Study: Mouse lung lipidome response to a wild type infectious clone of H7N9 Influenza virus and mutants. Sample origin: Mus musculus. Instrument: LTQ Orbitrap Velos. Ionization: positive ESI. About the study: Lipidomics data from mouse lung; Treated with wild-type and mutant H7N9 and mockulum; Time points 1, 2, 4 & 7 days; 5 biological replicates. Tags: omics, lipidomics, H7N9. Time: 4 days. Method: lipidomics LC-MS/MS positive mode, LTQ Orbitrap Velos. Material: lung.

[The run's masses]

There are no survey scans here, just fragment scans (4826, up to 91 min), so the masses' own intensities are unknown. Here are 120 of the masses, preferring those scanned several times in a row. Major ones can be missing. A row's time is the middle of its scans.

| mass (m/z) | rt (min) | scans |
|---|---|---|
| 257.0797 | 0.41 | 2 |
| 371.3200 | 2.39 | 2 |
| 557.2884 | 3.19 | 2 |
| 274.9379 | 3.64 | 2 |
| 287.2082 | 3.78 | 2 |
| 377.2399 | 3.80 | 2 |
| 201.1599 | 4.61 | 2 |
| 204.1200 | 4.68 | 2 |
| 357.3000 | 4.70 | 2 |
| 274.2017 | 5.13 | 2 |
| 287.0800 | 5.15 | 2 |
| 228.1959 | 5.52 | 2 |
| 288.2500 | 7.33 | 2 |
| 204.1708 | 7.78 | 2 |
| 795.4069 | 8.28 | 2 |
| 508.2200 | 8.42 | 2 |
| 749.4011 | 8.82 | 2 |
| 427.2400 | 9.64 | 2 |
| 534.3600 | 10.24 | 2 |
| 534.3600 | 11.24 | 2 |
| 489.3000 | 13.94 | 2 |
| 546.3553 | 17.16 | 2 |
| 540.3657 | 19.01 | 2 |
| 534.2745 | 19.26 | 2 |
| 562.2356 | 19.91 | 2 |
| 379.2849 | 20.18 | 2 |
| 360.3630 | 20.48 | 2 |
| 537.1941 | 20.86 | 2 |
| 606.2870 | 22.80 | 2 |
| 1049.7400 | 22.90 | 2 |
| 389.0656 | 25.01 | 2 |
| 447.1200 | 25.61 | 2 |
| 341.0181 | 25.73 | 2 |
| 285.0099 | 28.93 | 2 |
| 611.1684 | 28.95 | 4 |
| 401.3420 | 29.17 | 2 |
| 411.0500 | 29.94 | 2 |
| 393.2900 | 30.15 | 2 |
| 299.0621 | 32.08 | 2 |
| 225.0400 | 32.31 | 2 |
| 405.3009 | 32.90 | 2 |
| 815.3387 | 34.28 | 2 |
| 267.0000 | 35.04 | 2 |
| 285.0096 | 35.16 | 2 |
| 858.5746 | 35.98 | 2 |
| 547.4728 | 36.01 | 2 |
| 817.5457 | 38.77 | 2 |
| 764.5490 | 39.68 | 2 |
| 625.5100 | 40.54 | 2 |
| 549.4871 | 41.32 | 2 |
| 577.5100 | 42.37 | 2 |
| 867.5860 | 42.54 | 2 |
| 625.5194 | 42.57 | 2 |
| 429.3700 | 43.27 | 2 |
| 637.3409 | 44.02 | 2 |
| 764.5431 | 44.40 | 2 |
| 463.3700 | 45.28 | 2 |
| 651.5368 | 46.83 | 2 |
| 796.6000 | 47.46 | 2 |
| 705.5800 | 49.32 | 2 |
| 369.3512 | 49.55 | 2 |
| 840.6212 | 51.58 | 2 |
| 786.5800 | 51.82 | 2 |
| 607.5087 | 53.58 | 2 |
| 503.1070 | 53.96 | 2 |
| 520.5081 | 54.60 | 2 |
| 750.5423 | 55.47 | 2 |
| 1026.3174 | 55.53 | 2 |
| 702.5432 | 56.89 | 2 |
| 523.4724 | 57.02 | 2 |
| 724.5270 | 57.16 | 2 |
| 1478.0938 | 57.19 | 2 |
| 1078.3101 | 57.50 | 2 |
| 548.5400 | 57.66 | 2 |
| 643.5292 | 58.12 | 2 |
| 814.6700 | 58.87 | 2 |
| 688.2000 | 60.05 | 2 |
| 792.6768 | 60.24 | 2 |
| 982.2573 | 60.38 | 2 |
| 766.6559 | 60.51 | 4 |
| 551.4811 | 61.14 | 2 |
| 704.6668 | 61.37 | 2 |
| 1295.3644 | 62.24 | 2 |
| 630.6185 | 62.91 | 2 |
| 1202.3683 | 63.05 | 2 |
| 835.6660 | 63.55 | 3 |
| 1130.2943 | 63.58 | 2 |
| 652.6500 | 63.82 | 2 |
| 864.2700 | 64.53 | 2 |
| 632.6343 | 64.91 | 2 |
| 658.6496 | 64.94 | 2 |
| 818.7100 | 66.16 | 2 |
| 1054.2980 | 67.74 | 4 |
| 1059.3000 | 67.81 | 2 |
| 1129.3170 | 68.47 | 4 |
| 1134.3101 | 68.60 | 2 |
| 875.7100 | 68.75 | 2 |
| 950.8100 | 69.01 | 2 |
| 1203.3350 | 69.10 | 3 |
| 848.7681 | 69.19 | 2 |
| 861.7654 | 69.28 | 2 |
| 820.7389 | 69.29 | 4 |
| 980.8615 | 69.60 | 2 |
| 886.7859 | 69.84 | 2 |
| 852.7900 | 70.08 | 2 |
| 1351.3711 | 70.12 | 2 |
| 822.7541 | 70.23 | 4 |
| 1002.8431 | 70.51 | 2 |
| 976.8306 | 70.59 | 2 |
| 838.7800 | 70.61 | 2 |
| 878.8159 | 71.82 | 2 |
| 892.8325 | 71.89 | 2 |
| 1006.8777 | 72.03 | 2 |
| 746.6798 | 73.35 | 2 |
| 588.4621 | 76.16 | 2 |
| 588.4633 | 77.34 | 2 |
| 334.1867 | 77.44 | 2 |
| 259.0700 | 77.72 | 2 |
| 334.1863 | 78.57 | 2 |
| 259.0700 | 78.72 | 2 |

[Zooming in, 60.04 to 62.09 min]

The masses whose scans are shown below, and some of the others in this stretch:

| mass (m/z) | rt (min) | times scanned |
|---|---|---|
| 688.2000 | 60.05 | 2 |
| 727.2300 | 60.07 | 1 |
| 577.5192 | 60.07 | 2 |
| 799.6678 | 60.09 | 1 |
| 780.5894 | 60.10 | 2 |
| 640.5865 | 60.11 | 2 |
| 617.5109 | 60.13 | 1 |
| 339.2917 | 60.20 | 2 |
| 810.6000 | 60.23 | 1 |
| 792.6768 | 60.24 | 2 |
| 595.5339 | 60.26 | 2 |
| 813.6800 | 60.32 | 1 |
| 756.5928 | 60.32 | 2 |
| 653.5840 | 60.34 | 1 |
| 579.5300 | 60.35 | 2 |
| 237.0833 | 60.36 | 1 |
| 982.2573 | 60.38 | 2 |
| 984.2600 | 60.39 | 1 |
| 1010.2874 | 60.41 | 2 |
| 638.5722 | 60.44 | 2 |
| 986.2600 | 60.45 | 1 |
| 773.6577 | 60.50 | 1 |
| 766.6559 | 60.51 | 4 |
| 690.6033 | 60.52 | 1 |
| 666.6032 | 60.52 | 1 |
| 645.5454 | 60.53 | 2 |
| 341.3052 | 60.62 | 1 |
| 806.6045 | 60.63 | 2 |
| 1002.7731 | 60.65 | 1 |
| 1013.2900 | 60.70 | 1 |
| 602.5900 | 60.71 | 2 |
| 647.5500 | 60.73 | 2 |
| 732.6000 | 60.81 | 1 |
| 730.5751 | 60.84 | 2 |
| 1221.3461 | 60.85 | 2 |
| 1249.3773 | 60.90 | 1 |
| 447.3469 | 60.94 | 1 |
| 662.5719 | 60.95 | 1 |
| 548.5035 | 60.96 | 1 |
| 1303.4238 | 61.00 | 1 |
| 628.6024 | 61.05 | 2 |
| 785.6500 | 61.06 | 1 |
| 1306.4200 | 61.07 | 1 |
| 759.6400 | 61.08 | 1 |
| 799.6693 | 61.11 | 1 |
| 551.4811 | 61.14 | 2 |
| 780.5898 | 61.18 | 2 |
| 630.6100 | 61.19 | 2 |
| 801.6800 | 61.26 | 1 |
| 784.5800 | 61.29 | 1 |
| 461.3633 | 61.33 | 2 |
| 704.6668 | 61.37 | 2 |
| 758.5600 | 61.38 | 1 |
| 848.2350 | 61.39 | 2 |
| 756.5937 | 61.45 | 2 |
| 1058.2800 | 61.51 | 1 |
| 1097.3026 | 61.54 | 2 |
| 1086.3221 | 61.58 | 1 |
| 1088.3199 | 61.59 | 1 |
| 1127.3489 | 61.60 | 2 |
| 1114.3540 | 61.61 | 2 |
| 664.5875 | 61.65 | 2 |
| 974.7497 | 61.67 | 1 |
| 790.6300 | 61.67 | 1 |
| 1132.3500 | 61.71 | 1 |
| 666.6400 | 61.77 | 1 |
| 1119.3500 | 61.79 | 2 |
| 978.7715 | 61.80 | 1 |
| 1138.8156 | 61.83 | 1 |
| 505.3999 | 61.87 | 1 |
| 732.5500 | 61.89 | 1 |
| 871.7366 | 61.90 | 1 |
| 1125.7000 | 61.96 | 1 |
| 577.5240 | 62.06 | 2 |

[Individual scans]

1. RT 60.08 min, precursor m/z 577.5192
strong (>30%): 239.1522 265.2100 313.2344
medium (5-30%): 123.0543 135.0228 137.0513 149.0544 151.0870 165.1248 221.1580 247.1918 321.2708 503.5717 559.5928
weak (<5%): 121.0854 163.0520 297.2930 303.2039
Composition C37H69O4+; not identified further. This scan alone may not settle the call.

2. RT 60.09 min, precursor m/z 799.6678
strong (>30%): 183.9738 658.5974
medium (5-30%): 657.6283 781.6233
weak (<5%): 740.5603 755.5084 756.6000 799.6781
Best ion formula, uncertain: C46H92N2O6P+. This scan alone may not settle the call.

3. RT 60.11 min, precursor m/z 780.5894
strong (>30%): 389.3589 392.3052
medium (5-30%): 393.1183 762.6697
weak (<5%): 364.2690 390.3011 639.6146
Best ion formula, uncertain: C45H83NO7P+. Confidence 0.72.

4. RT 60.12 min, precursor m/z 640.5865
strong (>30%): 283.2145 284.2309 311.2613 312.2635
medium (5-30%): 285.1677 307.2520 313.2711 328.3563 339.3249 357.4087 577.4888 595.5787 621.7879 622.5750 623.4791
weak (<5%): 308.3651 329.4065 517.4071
Best ion formula, uncertain: C39H78NO5+.

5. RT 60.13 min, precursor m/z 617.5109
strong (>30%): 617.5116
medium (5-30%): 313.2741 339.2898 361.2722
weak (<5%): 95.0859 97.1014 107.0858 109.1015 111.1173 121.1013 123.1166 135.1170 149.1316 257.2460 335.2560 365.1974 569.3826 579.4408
Best ion formula, uncertain: C37H70NaO5+.
Fragment ions:
- 95.0859 = C7H11+
- 97.1014 = C7H13+
- 109.1015 = C8H13+
- 121.1013 = C9H13+
- 123.1166 = C9H15+
- 135.1170 = C10H15+
- 313.2741 = C19H37O3+
- 335.2560 = C19H36NaO3+
- 339.2898 = C21H39O3+
- 361.2722 = C21H38NaO3+
- 617.5116 = precursor

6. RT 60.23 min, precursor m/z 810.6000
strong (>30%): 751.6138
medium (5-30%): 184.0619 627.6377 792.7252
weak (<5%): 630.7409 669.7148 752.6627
Best ion formula, uncertain: C46H85NO8P+. This scan alone may not settle the call.

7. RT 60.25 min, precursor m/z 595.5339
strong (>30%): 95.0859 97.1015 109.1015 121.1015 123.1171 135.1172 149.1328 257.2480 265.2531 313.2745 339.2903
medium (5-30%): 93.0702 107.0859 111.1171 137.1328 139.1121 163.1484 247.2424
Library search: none. No formula scored well. By mass alone: 163.1484 C12H19+, 149.1328 C11H17+, 139.1121 C9H15O+, 137.1328 C10H17+, 135.1172 C10H15+, 123.1171 C9H15+, 121.1015 C9H13+, 111.1171 C8H15+, 109.1015 C8H13+, 107.0859 C8H11+, 97.1015 C7H13+, 95.0859 C7H11+, 93.0702 C7H9+.

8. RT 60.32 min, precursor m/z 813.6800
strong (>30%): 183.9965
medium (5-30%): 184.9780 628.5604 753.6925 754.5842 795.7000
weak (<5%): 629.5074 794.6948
Best ion formula, uncertain: C47H94N2O6P+.

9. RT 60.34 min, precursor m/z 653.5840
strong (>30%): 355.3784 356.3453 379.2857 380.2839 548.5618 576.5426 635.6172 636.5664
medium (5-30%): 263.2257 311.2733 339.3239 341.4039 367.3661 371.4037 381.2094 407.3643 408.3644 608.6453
Best ion formula, uncertain: C39H77N2O5+. Another ion of the same compound would help confirm this.

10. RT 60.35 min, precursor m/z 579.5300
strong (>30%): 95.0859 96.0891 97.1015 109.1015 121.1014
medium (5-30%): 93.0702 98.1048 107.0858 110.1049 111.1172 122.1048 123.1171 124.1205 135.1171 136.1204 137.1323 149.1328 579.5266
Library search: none. No formula scored well. By mass alone: 149.1328 C11H17+, 137.1323 C10H17+, 135.1171 C10H15+, 123.1171 C9H15+, 121.1014 C9H13+, 111.1172 C8H15+, 109.1015 C8H13+, 107.0858 C8H11+, 97.1015 C7H13+, 95.0859 C7H11+, 93.0702 C7H9+.

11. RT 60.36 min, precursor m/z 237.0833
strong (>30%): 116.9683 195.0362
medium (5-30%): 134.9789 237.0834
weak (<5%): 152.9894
Reads as inorganic or metal-containing ion. Confidence 0.93.

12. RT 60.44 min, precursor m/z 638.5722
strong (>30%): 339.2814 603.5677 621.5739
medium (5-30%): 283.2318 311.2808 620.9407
Composition C39H76NO5+; not identified further. This scan alone may not settle the call. Some main peaks are unassigned, so the spectrum may be mixed.

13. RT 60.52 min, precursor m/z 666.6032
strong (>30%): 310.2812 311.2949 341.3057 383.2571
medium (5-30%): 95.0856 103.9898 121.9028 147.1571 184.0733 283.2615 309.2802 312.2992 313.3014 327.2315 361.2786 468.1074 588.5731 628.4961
Ion C41H80NO5+, likely [M+NH4]+ of C41H76O5; structure open. Confidence 0.94. Class: Glycerolipids.
Fragment ions:
- 95.0856 = C7H11+
- 309.2802 = C20H37O2+
- 311.2949 = C20H39O2+
- 327.2315 = C22H31O2+
- 341.3057 = C21H41O3+
- 588.5731 = C39H74NO2+

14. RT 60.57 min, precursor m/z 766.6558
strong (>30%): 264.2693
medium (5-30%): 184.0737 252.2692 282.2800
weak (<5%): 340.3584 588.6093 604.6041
Ion C46H88NO7+, likely [M+H-H2O]+ of C46H89NO8; structure open. Confidence 0.99. Class: Sphingolipids.
Fragment ions:
- 252.2692 = C17H34N+
- 264.2693 = C18H34N+
- 282.2800 = C18H36NO+
- 588.6093 = C40H78NO+

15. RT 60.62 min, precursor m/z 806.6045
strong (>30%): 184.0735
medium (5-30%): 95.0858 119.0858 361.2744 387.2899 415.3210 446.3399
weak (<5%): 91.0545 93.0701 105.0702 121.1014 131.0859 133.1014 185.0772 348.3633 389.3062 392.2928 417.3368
Best ion formula, uncertain: C47H85NO7P+. Confidence 0.69.
Fragment ions:
- 91.0545 = C7H7+
- 93.0701 = C7H9+
- 95.0858 = C7H11+
- 105.0702 = C8H9+
- 119.0858 = C9H11+
- 121.1014 = C9H13+
- 131.0859 = C10H11+
- 133.1014 = C10H13+
- 184.0735 = C5H15NO4P+
- 348.3633 = C24H46N+
- 361.2744 = C23H37O3+
- 387.2899 = C25H39O3+
- 389.3062 = C25H41O3+
- 415.3210 = C27H43O3+
- 417.3368 = C27H45O3+
- 446.3399 = C24H49NO4P+

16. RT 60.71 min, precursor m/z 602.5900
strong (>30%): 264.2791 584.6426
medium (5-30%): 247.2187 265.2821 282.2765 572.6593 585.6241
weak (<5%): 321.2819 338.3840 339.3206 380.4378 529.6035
Composition C40H76NO2+; not identified further. This scan alone may not settle the call. Some main peaks are unassigned, so the spectrum may be mixed.

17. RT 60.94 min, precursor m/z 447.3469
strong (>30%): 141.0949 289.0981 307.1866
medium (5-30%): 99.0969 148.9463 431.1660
Best ion formula, uncertain: C28H47O4+. Some main peaks are unassigned, so the spectrum may be mixed.

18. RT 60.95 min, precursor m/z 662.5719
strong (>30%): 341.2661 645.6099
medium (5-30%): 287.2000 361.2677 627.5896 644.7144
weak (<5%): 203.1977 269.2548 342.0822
Best ion formula, uncertain: C41H76NO5+. Some main peaks are unassigned, so the spectrum may be mixed.

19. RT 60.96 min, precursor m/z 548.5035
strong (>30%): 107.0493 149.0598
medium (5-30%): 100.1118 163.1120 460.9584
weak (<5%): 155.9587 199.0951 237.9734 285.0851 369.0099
Likely Irganox 1076, CCCCCCCCCCCCCCCCCCOC(=O)CCc1cc(C(C)(C)C)c(O)c(C(C)(C)C)c1 or a close isomer (C35H62O3, [M+NH4]+). Confidence 0.89. Class: Fatty Acyls.
Ranked candidates for C35H62O3 [M+NH4]+:
- 47% Irganox 1076, CCCCCCCCCCCCCCCCCCOC(=O)CCc1cc(C(C)(C)C)c(O)c(C(C)(C)C)c1
- 53% none of these
Fragment ions:
- 107.0493 = C7H7O+
- 149.0598 = C9H9O2+
- 163.1120 = C11H15O+

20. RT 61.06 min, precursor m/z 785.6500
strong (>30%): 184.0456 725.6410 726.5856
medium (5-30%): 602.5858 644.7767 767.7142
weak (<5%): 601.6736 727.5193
Best ion formula, uncertain: C45H90N2O6P+. This scan alone may not settle the call.

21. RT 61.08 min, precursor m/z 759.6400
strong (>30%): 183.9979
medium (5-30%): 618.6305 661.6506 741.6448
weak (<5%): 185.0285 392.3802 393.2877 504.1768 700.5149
Best ion formula, uncertain: C43H88N2O6P+. This scan alone may not settle the call. Some main peaks are unassigned, so the spectrum may be mixed.

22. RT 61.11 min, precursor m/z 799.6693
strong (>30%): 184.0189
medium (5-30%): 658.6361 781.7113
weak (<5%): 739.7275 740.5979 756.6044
Composition C46H92N2O6P+; not identified further. This scan alone may not settle the call.

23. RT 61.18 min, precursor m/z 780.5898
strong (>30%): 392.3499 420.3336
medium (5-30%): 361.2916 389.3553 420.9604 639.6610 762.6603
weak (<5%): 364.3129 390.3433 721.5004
Best ion formula, uncertain: C45H83NO7P+.

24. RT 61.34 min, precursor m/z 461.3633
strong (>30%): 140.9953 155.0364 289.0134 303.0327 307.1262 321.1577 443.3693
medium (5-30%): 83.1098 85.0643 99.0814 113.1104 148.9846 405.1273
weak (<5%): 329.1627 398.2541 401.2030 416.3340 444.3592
Composition C29H49O4+; not identified further. This scan alone may not settle the call. Some main peaks are unassigned, so the spectrum may be mixed.

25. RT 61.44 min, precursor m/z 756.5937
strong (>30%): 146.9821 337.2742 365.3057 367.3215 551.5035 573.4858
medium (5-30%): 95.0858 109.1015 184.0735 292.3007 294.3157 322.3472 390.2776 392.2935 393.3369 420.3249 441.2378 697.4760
Best ion formula, uncertain: C43H83NO7P+. Confidence 0.69.
Fragment ions:
- 95.0858 = C7H11+
- 109.1015 = C8H13+
- 184.0735 = C5H15NO4P+
- 292.3007 = C20H38N+
- 294.3157 = C20H40N+
- 322.3472 = C22H44N+
- 337.2742 = C21H37O3+
- 365.3057 = C23H41O3+
- 367.3215 = C23H43O3+
- 390.2776 = C20H41NO4P+
- 392.2935 = C20H43NO4P+
- 393.3369 = C25H45O3+
- 420.3249 = C22H47NO4P+
- 551.5035 = C35H67O4+

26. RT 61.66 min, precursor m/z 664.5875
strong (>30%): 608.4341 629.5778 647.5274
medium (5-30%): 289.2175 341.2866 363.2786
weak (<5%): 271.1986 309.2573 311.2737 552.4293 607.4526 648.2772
Best ion formula, uncertain: C41H78NO5+. Some main peaks are unassigned, so the spectrum may be mixed.

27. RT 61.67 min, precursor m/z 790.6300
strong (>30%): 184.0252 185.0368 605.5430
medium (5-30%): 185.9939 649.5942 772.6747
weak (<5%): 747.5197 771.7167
Best ion formula, uncertain: C44H89NO8P+. This scan alone may not settle the call. Confidence 0.75.
Fragment ions:
- 184.0252 = C7H6NO5+
- 185.0368 = C8H10O3P+

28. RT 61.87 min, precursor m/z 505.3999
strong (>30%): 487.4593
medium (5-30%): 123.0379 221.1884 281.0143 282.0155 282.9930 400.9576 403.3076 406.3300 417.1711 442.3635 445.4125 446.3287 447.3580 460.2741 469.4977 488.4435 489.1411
Best ion formula, uncertain: C30H53N2O4+. This scan alone may not settle the call. Some main peaks are unassigned, so the spectrum may be mixed.

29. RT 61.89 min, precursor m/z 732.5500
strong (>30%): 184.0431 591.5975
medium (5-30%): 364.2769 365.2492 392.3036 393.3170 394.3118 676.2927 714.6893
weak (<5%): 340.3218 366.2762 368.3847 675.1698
Best ion formula, uncertain: C40H79NO8P+. This scan alone may not settle the call. Confidence 0.59.
Fragment ions:
- 365.2492 = C25H33O2+
- 393.3170 = C28H41O+
- 394.3118 = C27H40NO+

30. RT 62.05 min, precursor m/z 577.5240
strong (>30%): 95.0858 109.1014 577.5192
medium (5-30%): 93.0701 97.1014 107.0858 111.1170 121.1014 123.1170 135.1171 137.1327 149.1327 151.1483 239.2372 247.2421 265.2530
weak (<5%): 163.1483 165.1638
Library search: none. No formula scored well. By mass alone: 165.1638 C12H21+, 163.1483 C12H19+, 151.1483 C11H19+, 149.1327 C11H17+, 137.1327 C10H17+, 135.1171 C10H15+, 123.1170 C9H15+, 121.1014 C9H13+, 111.1170 C8H15+, 109.1014 C8H13+, 107.0858 C8H11+, 97.1014 C7H13+, 95.0858 C7H11+, 93.0701 C7H9+.

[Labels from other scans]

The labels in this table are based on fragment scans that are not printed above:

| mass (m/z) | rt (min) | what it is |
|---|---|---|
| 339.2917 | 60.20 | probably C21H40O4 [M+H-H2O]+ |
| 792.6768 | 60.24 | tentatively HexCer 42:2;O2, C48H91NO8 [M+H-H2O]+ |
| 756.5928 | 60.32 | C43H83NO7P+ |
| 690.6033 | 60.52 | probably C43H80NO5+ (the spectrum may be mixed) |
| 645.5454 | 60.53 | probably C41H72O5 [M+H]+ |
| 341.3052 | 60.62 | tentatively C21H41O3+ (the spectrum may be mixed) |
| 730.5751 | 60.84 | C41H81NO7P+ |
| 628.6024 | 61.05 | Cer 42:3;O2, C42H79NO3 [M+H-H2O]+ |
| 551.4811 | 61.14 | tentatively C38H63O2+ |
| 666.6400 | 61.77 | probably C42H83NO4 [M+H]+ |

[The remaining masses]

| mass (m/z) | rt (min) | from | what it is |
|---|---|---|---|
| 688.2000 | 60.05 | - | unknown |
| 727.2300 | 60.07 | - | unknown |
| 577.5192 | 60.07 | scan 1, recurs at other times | probably C37H69O4+ (perhaps background, or a peak's tail) |
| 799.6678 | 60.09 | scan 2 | tentatively C46H92N2O6P+ |
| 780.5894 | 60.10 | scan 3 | tentatively C45H83NO7P+ |
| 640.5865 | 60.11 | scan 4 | tentatively C39H78NO5+ |
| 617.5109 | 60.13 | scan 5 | tentatively C37H70NaO5+ |
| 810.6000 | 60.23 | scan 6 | tentatively C46H85NO8P+ |
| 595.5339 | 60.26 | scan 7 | unknown |
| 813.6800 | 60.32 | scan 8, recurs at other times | tentatively C47H94N2O6P+ (perhaps background, or a peak's tail) |
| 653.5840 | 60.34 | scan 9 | tentatively C39H77N2O5+ |
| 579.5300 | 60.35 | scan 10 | unknown |
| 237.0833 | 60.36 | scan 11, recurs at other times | probably an inorganic or metal-containing ion (perhaps background, or a peak's tail) |
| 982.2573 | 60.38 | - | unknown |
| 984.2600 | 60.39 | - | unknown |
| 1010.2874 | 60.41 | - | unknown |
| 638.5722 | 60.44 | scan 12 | probably C39H76NO5+ (the spectrum may be mixed) |
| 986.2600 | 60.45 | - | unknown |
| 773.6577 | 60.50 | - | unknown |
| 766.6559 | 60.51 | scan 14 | probably C46H89NO8 [M+H-H2O]+ |
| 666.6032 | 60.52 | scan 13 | probably C41H76O5 [M+NH4]+ |
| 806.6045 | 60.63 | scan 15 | tentatively C47H85NO7P+ |
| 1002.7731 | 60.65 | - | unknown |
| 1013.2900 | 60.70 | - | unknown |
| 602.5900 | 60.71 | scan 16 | probably C40H76NO2+ (the spectrum may be mixed) |
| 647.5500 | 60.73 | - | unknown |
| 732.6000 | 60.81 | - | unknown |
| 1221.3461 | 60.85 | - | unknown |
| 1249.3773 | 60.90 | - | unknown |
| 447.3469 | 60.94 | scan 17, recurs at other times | tentatively C28H47O4+ (the spectrum may be mixed) (perhaps background, or a peak's tail) |
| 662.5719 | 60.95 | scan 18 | tentatively C41H76NO5+ (the spectrum may be mixed) |
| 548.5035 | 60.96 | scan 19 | likely Irganox 1076 or an isomer, C35H62O3 [M+NH4]+, usually a lab contaminant |
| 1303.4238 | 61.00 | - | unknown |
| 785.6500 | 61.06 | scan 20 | tentatively C45H90N2O6P+ |
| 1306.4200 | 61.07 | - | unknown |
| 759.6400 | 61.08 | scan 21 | tentatively C43H88N2O6P+ (the spectrum may be mixed) |
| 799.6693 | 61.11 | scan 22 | probably C46H92N2O6P+ |
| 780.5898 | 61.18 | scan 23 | tentatively C45H83NO7P+ |
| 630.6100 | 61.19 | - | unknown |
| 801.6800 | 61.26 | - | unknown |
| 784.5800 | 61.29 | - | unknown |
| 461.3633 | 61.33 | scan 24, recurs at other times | probably C29H49O4+ (the spectrum may be mixed) (perhaps background, or a peak's tail) |
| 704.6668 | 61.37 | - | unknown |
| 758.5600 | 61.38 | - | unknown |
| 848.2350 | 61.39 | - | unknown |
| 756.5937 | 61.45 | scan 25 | tentatively C43H83NO7P+ |
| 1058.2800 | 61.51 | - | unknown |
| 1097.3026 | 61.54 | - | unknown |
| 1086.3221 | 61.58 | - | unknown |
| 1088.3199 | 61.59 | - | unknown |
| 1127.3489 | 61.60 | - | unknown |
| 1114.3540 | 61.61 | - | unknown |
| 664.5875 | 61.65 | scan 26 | tentatively C41H78NO5+ (the spectrum may be mixed) |
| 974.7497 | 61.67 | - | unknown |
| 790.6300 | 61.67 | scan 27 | tentatively C44H89NO8P+ |
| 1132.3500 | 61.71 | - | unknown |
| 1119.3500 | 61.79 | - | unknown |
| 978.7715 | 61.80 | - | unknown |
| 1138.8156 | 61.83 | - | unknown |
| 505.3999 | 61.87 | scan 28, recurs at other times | tentatively C30H53N2O4+ (the spectrum may be mixed) (perhaps background, or a peak's tail) |
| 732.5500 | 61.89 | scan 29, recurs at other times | tentatively C40H79NO8P+ (perhaps background, or a peak's tail) |
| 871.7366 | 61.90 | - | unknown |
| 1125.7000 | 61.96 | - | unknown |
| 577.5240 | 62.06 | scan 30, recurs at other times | unknown (perhaps background, or a peak's tail) |